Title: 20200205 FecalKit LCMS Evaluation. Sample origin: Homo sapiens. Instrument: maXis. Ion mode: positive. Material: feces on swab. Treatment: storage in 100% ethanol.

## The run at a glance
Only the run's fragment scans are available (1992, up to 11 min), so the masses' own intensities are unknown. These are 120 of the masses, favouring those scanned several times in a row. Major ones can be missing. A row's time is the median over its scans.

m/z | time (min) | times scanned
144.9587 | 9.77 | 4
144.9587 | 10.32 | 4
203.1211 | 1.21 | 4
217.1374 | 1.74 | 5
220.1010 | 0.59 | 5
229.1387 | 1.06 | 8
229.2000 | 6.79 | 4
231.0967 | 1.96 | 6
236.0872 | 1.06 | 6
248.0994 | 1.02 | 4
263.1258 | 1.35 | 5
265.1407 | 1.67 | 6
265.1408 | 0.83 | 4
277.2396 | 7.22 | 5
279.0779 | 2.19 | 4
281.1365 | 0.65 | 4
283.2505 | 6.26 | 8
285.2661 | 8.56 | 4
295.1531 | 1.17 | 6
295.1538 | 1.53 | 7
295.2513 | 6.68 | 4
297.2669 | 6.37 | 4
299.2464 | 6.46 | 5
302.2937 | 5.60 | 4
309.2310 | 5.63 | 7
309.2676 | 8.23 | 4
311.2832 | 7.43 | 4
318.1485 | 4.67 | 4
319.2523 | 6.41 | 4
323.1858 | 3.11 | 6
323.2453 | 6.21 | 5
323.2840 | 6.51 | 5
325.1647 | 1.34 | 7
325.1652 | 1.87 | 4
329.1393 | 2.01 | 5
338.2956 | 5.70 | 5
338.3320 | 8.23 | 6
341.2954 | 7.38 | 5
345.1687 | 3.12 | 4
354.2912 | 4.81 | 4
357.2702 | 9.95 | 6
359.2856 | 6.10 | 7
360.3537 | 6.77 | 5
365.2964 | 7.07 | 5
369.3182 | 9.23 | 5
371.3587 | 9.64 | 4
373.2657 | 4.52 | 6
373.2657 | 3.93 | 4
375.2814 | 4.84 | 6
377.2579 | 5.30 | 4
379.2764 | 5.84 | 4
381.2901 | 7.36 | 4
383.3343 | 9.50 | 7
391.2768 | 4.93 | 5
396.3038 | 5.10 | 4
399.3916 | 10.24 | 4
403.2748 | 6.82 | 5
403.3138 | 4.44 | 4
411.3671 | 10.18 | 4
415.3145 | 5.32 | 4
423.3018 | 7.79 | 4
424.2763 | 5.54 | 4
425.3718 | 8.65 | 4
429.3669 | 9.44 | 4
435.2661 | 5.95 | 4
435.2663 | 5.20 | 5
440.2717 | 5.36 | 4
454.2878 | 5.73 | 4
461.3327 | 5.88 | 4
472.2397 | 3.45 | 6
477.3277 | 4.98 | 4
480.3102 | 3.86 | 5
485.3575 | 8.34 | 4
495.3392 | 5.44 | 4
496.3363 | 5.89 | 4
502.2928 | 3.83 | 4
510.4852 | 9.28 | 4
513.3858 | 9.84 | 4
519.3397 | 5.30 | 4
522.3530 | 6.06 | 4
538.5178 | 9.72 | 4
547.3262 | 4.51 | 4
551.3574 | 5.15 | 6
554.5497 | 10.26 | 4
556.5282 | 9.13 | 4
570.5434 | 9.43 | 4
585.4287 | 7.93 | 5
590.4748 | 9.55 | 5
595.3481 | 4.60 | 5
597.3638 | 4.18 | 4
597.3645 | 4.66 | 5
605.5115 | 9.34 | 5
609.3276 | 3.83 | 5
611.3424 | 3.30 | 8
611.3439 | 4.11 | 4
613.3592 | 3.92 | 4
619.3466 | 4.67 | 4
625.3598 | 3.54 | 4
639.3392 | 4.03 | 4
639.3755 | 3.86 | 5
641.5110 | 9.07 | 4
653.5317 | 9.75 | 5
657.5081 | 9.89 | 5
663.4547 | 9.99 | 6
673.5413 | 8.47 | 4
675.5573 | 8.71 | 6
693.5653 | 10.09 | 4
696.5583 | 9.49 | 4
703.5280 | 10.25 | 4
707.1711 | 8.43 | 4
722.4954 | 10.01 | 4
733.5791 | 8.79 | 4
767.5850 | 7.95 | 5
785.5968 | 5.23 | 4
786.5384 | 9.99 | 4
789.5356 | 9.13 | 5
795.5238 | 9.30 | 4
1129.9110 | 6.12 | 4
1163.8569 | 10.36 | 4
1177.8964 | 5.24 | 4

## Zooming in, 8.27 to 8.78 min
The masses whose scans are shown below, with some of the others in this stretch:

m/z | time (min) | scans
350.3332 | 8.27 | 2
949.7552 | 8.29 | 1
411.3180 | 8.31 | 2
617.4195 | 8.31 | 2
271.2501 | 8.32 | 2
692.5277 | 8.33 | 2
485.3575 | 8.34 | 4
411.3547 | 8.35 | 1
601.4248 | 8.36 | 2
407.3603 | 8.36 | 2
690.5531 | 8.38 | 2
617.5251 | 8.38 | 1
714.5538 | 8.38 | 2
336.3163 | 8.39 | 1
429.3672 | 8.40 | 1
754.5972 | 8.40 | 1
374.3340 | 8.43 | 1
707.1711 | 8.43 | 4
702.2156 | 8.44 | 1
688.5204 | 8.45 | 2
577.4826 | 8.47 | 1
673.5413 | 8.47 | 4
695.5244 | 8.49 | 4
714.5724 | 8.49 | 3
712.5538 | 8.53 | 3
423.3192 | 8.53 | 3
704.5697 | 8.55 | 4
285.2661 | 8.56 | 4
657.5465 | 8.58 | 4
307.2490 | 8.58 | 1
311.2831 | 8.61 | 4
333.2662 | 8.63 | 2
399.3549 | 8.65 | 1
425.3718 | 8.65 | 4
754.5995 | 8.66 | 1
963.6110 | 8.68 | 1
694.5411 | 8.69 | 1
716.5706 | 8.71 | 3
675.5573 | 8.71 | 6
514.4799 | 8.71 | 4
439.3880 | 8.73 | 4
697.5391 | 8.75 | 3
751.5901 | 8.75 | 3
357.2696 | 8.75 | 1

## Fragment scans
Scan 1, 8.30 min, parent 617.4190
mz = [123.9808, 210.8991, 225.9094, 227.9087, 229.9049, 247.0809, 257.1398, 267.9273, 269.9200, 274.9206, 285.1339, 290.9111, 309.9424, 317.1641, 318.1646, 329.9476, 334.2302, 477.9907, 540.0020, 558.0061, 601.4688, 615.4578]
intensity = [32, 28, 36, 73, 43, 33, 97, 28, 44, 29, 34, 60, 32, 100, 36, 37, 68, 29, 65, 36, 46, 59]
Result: Unknown.

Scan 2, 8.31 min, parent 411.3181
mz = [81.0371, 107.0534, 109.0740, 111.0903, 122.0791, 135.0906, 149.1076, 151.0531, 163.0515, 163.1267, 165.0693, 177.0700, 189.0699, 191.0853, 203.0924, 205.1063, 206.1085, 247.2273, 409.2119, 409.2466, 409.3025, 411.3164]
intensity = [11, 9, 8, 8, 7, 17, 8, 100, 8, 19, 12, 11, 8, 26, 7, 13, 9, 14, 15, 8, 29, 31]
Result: By mass alone: 149.1076 C9H13N2+.

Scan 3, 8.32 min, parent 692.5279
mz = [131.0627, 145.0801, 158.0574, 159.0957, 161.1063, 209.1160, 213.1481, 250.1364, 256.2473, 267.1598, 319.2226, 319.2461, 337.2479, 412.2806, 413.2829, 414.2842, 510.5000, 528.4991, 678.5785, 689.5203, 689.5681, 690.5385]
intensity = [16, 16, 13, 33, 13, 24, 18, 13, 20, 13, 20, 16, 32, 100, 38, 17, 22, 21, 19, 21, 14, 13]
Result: Tentative composition C37H75NO8P+. This scan alone may not settle the call.

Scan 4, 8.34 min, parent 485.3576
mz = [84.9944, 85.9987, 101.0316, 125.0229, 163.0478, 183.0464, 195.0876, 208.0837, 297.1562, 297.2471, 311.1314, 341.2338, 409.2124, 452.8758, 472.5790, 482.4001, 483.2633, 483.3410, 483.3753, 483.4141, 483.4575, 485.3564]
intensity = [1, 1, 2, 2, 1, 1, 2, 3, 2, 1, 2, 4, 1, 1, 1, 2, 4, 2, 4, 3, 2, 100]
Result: Unknown.

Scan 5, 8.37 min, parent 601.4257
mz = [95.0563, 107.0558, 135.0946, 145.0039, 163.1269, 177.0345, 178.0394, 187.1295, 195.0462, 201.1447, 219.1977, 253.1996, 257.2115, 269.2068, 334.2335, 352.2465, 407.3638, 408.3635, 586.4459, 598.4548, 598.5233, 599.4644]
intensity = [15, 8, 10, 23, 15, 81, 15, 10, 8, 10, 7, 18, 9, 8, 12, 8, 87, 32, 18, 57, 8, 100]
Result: Unknown.

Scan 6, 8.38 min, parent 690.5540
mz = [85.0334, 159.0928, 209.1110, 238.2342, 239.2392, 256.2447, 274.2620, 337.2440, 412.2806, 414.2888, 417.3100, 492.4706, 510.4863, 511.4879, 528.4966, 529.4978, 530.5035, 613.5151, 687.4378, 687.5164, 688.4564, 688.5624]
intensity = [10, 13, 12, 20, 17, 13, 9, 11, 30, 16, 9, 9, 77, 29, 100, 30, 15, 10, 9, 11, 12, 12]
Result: Likely the lipid HexCer 32:0;O3 (C38H75NO9, [M+H]+).

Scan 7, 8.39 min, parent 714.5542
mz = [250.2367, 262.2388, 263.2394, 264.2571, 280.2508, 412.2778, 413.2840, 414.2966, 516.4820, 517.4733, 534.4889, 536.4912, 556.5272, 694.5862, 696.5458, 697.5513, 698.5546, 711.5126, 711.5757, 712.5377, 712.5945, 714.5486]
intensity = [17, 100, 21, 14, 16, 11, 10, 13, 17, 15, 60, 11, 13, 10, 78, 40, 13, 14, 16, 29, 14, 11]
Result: Ion C40H76NO9+, likely [M+H]+ of C40H75NO9; structure open.

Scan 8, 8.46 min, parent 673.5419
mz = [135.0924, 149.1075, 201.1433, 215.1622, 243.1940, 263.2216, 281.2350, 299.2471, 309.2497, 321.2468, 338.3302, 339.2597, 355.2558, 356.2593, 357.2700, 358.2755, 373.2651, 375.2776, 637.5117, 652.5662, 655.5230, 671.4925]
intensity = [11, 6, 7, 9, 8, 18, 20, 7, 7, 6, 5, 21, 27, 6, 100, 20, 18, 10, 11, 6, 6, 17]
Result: By mass alone: 149.1075 C9H13N2+.

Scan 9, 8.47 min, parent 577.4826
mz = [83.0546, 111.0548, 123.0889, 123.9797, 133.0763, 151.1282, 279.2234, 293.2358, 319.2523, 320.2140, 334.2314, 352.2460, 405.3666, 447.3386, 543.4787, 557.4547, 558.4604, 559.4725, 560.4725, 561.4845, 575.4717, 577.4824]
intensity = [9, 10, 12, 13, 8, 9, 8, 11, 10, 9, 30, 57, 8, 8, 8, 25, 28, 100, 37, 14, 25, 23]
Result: By mass alone: 133.0763 C8H9N2+, 111.0548 C5H7N2O+.

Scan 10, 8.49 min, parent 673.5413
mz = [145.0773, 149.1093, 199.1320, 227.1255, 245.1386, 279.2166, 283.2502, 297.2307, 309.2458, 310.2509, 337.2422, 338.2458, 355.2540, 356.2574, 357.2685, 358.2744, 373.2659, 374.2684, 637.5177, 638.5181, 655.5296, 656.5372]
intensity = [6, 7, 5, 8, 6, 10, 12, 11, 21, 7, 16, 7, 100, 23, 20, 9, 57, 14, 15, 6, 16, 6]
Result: Precursor loses H2O to 655.5296, 2 H2O to 637.5177.

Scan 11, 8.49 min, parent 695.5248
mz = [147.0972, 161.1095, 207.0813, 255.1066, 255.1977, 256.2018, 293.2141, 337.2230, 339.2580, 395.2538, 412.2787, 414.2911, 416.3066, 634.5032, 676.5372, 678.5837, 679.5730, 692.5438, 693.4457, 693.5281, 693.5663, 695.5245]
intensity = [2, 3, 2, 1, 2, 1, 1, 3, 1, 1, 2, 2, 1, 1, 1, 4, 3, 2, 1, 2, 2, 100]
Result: No confident match or formula.

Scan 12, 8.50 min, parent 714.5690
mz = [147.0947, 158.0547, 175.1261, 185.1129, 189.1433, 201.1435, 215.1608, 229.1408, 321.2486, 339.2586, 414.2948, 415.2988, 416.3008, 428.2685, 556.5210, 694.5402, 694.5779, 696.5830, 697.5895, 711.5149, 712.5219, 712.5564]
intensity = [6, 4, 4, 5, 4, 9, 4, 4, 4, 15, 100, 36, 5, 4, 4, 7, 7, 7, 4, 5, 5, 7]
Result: Tentative composition C44H76NO6+. The call may need more than this one scan.

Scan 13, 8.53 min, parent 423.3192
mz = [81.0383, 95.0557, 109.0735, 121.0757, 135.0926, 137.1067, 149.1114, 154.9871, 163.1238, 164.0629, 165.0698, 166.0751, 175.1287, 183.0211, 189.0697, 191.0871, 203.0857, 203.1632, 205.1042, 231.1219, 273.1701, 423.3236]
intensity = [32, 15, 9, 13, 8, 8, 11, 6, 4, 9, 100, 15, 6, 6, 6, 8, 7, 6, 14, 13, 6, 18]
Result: By mass alone: 137.1067 C8H13N2+, 121.0757 C7H9N2+.

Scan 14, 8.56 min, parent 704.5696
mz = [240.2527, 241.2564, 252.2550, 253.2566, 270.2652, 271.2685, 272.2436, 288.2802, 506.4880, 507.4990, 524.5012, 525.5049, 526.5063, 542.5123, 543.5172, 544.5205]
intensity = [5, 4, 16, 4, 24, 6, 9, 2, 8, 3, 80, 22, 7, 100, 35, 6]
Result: Ion C39H78NO9+, likely [M+H]+ of C39H77NO9; structure open.
Peak assignments:
- 542.5123: C33H68NO4+
- 524.5012: C33H66NO3+

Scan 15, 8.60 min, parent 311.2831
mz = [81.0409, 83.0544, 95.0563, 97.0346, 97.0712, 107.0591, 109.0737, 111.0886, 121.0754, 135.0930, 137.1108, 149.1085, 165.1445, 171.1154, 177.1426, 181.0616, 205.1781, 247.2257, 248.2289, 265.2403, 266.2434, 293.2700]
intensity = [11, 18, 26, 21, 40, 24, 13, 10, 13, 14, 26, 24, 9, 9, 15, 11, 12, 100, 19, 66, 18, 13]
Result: Precursor loses H2O to 293.2700, C2H6O to 265.2403.

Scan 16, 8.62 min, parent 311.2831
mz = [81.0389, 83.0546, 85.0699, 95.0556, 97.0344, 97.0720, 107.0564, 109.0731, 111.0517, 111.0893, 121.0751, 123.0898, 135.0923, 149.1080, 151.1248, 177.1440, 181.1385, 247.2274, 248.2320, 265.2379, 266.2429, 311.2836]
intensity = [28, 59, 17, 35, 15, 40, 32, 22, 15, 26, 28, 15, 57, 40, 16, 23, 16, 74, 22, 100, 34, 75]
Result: No confident match or formula.

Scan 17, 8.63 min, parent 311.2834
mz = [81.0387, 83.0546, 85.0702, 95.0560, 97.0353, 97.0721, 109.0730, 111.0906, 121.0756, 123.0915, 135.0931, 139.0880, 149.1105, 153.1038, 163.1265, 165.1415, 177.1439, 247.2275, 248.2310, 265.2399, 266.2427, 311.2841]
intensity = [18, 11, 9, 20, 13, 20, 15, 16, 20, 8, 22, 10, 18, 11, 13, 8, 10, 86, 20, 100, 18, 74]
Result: Precursor loses C2H6O to 265.2399.

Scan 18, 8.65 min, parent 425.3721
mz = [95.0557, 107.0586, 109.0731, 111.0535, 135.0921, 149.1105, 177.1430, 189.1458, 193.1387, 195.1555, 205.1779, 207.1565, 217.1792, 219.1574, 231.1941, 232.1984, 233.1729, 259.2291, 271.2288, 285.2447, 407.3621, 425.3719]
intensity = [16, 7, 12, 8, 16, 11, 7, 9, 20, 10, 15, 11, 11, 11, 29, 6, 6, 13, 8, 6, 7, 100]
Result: By mass alone: 135.0921 C8H11N2+.

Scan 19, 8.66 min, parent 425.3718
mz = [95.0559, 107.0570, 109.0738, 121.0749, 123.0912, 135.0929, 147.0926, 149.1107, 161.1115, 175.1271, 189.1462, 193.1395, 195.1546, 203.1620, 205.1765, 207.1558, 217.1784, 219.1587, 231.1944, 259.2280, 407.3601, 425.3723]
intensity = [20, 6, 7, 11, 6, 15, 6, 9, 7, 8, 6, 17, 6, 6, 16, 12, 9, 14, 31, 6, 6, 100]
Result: Precursor loses H2O to 407.3601. By mass alone: 123.0912 C7H11N2+.

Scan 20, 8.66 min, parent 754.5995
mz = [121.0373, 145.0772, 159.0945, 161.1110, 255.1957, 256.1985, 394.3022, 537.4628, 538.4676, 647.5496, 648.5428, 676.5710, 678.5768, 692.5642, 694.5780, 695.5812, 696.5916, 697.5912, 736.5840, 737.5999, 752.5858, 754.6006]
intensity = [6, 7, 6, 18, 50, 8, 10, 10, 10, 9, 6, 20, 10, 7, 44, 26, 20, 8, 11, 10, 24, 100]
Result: Precursor loses H2O to 736.5840.

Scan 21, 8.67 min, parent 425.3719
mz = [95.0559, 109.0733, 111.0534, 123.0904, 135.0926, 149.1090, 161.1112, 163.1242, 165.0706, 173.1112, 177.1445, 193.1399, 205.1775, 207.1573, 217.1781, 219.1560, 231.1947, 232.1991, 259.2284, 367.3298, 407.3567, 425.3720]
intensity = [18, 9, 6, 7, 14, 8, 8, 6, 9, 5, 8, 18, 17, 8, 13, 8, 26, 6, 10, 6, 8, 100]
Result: By mass alone: 165.0706 C13H9+.

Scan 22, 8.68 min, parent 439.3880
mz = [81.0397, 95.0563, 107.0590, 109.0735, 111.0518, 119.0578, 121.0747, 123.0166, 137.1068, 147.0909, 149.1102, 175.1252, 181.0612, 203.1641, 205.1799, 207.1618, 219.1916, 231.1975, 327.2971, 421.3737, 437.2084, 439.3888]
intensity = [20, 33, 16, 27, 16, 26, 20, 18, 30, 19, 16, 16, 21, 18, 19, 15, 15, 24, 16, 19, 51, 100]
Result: Precursor loses H2O to 421.3737. By mass alone: 147.0909 C9H11N2+, 137.1068 C8H13N2+.

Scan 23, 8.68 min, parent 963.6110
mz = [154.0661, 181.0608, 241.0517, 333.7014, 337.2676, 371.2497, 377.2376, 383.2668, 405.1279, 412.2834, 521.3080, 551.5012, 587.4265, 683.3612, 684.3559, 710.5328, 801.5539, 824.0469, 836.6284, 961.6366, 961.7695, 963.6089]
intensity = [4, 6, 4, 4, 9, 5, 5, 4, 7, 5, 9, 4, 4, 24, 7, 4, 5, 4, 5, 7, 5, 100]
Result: Precursor loses C6H10O5 to 801.5539.

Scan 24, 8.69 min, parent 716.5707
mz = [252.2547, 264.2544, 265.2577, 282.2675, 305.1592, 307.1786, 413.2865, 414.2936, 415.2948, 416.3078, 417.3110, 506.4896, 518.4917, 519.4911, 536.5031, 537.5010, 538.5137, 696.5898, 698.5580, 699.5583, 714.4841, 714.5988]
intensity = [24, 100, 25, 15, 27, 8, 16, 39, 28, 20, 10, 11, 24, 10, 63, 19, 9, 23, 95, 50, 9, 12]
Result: Ion formula C40H78NO9+; adduct and structure open.

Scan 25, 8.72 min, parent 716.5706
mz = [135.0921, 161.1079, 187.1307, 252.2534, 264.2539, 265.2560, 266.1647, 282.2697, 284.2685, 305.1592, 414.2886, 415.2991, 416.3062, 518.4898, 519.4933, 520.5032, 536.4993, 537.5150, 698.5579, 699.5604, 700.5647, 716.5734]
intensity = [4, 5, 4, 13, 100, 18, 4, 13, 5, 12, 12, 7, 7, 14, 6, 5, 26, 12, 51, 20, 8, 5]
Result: Ion formula C40H78NO9+; adduct and structure open.

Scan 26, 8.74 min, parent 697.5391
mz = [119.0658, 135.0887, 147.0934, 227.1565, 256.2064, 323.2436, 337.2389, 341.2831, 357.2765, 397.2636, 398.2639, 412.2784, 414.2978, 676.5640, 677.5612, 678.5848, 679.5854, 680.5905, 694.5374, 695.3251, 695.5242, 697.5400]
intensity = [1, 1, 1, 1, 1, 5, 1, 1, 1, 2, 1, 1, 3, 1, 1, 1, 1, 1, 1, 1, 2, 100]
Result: Ranked ion formulas (unconfirmed): C39H73N2O8+, score 0.16.

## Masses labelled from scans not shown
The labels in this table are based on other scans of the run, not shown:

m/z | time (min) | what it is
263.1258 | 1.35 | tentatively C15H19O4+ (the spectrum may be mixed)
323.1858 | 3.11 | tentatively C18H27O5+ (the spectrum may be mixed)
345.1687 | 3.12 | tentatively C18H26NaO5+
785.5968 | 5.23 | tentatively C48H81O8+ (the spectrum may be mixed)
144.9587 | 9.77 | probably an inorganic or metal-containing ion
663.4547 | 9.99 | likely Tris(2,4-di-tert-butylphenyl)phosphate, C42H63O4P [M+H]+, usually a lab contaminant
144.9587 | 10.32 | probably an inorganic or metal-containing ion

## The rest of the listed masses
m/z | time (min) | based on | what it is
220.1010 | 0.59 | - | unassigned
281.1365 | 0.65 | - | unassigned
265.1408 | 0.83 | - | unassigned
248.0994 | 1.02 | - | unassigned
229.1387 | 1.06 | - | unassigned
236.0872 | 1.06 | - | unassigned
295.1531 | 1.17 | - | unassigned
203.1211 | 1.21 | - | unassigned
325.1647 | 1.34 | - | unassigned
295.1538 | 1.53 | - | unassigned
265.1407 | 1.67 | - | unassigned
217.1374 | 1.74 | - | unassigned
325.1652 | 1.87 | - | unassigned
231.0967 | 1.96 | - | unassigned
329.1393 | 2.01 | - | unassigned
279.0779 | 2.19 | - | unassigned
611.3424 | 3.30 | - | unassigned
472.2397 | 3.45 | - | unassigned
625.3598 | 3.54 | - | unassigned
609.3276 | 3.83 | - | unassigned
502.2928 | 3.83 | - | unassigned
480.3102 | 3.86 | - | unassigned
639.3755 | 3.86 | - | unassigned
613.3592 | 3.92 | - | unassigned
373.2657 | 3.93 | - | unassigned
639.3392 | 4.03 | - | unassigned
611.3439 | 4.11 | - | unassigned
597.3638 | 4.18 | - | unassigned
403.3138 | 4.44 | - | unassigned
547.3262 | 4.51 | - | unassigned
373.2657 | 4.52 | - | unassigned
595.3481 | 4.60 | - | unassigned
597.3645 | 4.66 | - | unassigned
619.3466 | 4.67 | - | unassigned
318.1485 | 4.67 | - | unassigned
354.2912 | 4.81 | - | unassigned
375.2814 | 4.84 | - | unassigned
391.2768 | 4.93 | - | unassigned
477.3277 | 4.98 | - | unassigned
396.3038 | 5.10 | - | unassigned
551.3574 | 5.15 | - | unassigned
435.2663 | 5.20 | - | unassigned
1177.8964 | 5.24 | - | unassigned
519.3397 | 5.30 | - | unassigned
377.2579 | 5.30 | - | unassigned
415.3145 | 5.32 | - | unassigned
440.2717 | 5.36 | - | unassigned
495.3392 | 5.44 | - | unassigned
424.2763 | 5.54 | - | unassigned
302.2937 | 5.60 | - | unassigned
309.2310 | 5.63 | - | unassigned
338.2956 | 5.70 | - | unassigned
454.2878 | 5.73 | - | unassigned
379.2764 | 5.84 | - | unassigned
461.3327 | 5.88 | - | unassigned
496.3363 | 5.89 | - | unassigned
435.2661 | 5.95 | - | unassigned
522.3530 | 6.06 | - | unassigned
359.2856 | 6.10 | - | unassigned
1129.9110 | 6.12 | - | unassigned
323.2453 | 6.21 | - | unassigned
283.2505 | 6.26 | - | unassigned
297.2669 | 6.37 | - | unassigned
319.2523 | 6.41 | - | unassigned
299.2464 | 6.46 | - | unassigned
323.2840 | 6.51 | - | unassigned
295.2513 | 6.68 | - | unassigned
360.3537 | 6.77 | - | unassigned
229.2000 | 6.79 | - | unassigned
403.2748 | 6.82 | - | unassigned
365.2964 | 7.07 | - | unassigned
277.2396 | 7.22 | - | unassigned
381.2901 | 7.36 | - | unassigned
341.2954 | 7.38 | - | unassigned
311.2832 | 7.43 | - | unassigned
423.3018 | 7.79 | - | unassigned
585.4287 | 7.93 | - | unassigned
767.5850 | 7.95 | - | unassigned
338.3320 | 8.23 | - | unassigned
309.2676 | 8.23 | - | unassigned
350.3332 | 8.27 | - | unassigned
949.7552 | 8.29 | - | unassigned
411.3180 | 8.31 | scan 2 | unassigned
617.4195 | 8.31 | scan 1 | unassigned
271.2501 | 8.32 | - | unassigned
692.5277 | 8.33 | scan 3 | tentatively C37H75NO8P+
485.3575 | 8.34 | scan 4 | unassigned
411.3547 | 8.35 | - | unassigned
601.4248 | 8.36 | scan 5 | unassigned
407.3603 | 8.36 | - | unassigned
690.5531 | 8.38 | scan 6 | likely HexCer 32:0;O3, C38H75NO9 [M+H]+
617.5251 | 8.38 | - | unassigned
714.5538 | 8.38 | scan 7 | probably C40H75NO9 [M+H]+
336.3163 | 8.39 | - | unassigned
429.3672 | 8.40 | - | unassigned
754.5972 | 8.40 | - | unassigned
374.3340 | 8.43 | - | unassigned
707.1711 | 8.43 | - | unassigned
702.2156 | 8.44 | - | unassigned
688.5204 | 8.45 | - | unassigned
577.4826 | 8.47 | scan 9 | unassigned
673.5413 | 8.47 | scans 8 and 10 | unassigned
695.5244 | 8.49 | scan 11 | unassigned
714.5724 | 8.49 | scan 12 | tentatively C44H76NO6+
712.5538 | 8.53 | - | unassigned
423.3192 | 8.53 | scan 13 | unassigned
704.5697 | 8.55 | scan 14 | probably C39H77NO9 [M+H]+
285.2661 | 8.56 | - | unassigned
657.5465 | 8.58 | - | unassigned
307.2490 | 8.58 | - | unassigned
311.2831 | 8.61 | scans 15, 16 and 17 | unassigned
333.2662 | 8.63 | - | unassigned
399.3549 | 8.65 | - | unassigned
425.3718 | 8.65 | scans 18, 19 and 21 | unassigned
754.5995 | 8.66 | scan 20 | unassigned
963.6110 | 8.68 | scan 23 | unassigned
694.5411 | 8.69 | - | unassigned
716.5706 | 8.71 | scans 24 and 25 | probably C40H78NO9+
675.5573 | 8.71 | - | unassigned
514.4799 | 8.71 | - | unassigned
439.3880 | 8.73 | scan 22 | unassigned
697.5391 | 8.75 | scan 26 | unassigned
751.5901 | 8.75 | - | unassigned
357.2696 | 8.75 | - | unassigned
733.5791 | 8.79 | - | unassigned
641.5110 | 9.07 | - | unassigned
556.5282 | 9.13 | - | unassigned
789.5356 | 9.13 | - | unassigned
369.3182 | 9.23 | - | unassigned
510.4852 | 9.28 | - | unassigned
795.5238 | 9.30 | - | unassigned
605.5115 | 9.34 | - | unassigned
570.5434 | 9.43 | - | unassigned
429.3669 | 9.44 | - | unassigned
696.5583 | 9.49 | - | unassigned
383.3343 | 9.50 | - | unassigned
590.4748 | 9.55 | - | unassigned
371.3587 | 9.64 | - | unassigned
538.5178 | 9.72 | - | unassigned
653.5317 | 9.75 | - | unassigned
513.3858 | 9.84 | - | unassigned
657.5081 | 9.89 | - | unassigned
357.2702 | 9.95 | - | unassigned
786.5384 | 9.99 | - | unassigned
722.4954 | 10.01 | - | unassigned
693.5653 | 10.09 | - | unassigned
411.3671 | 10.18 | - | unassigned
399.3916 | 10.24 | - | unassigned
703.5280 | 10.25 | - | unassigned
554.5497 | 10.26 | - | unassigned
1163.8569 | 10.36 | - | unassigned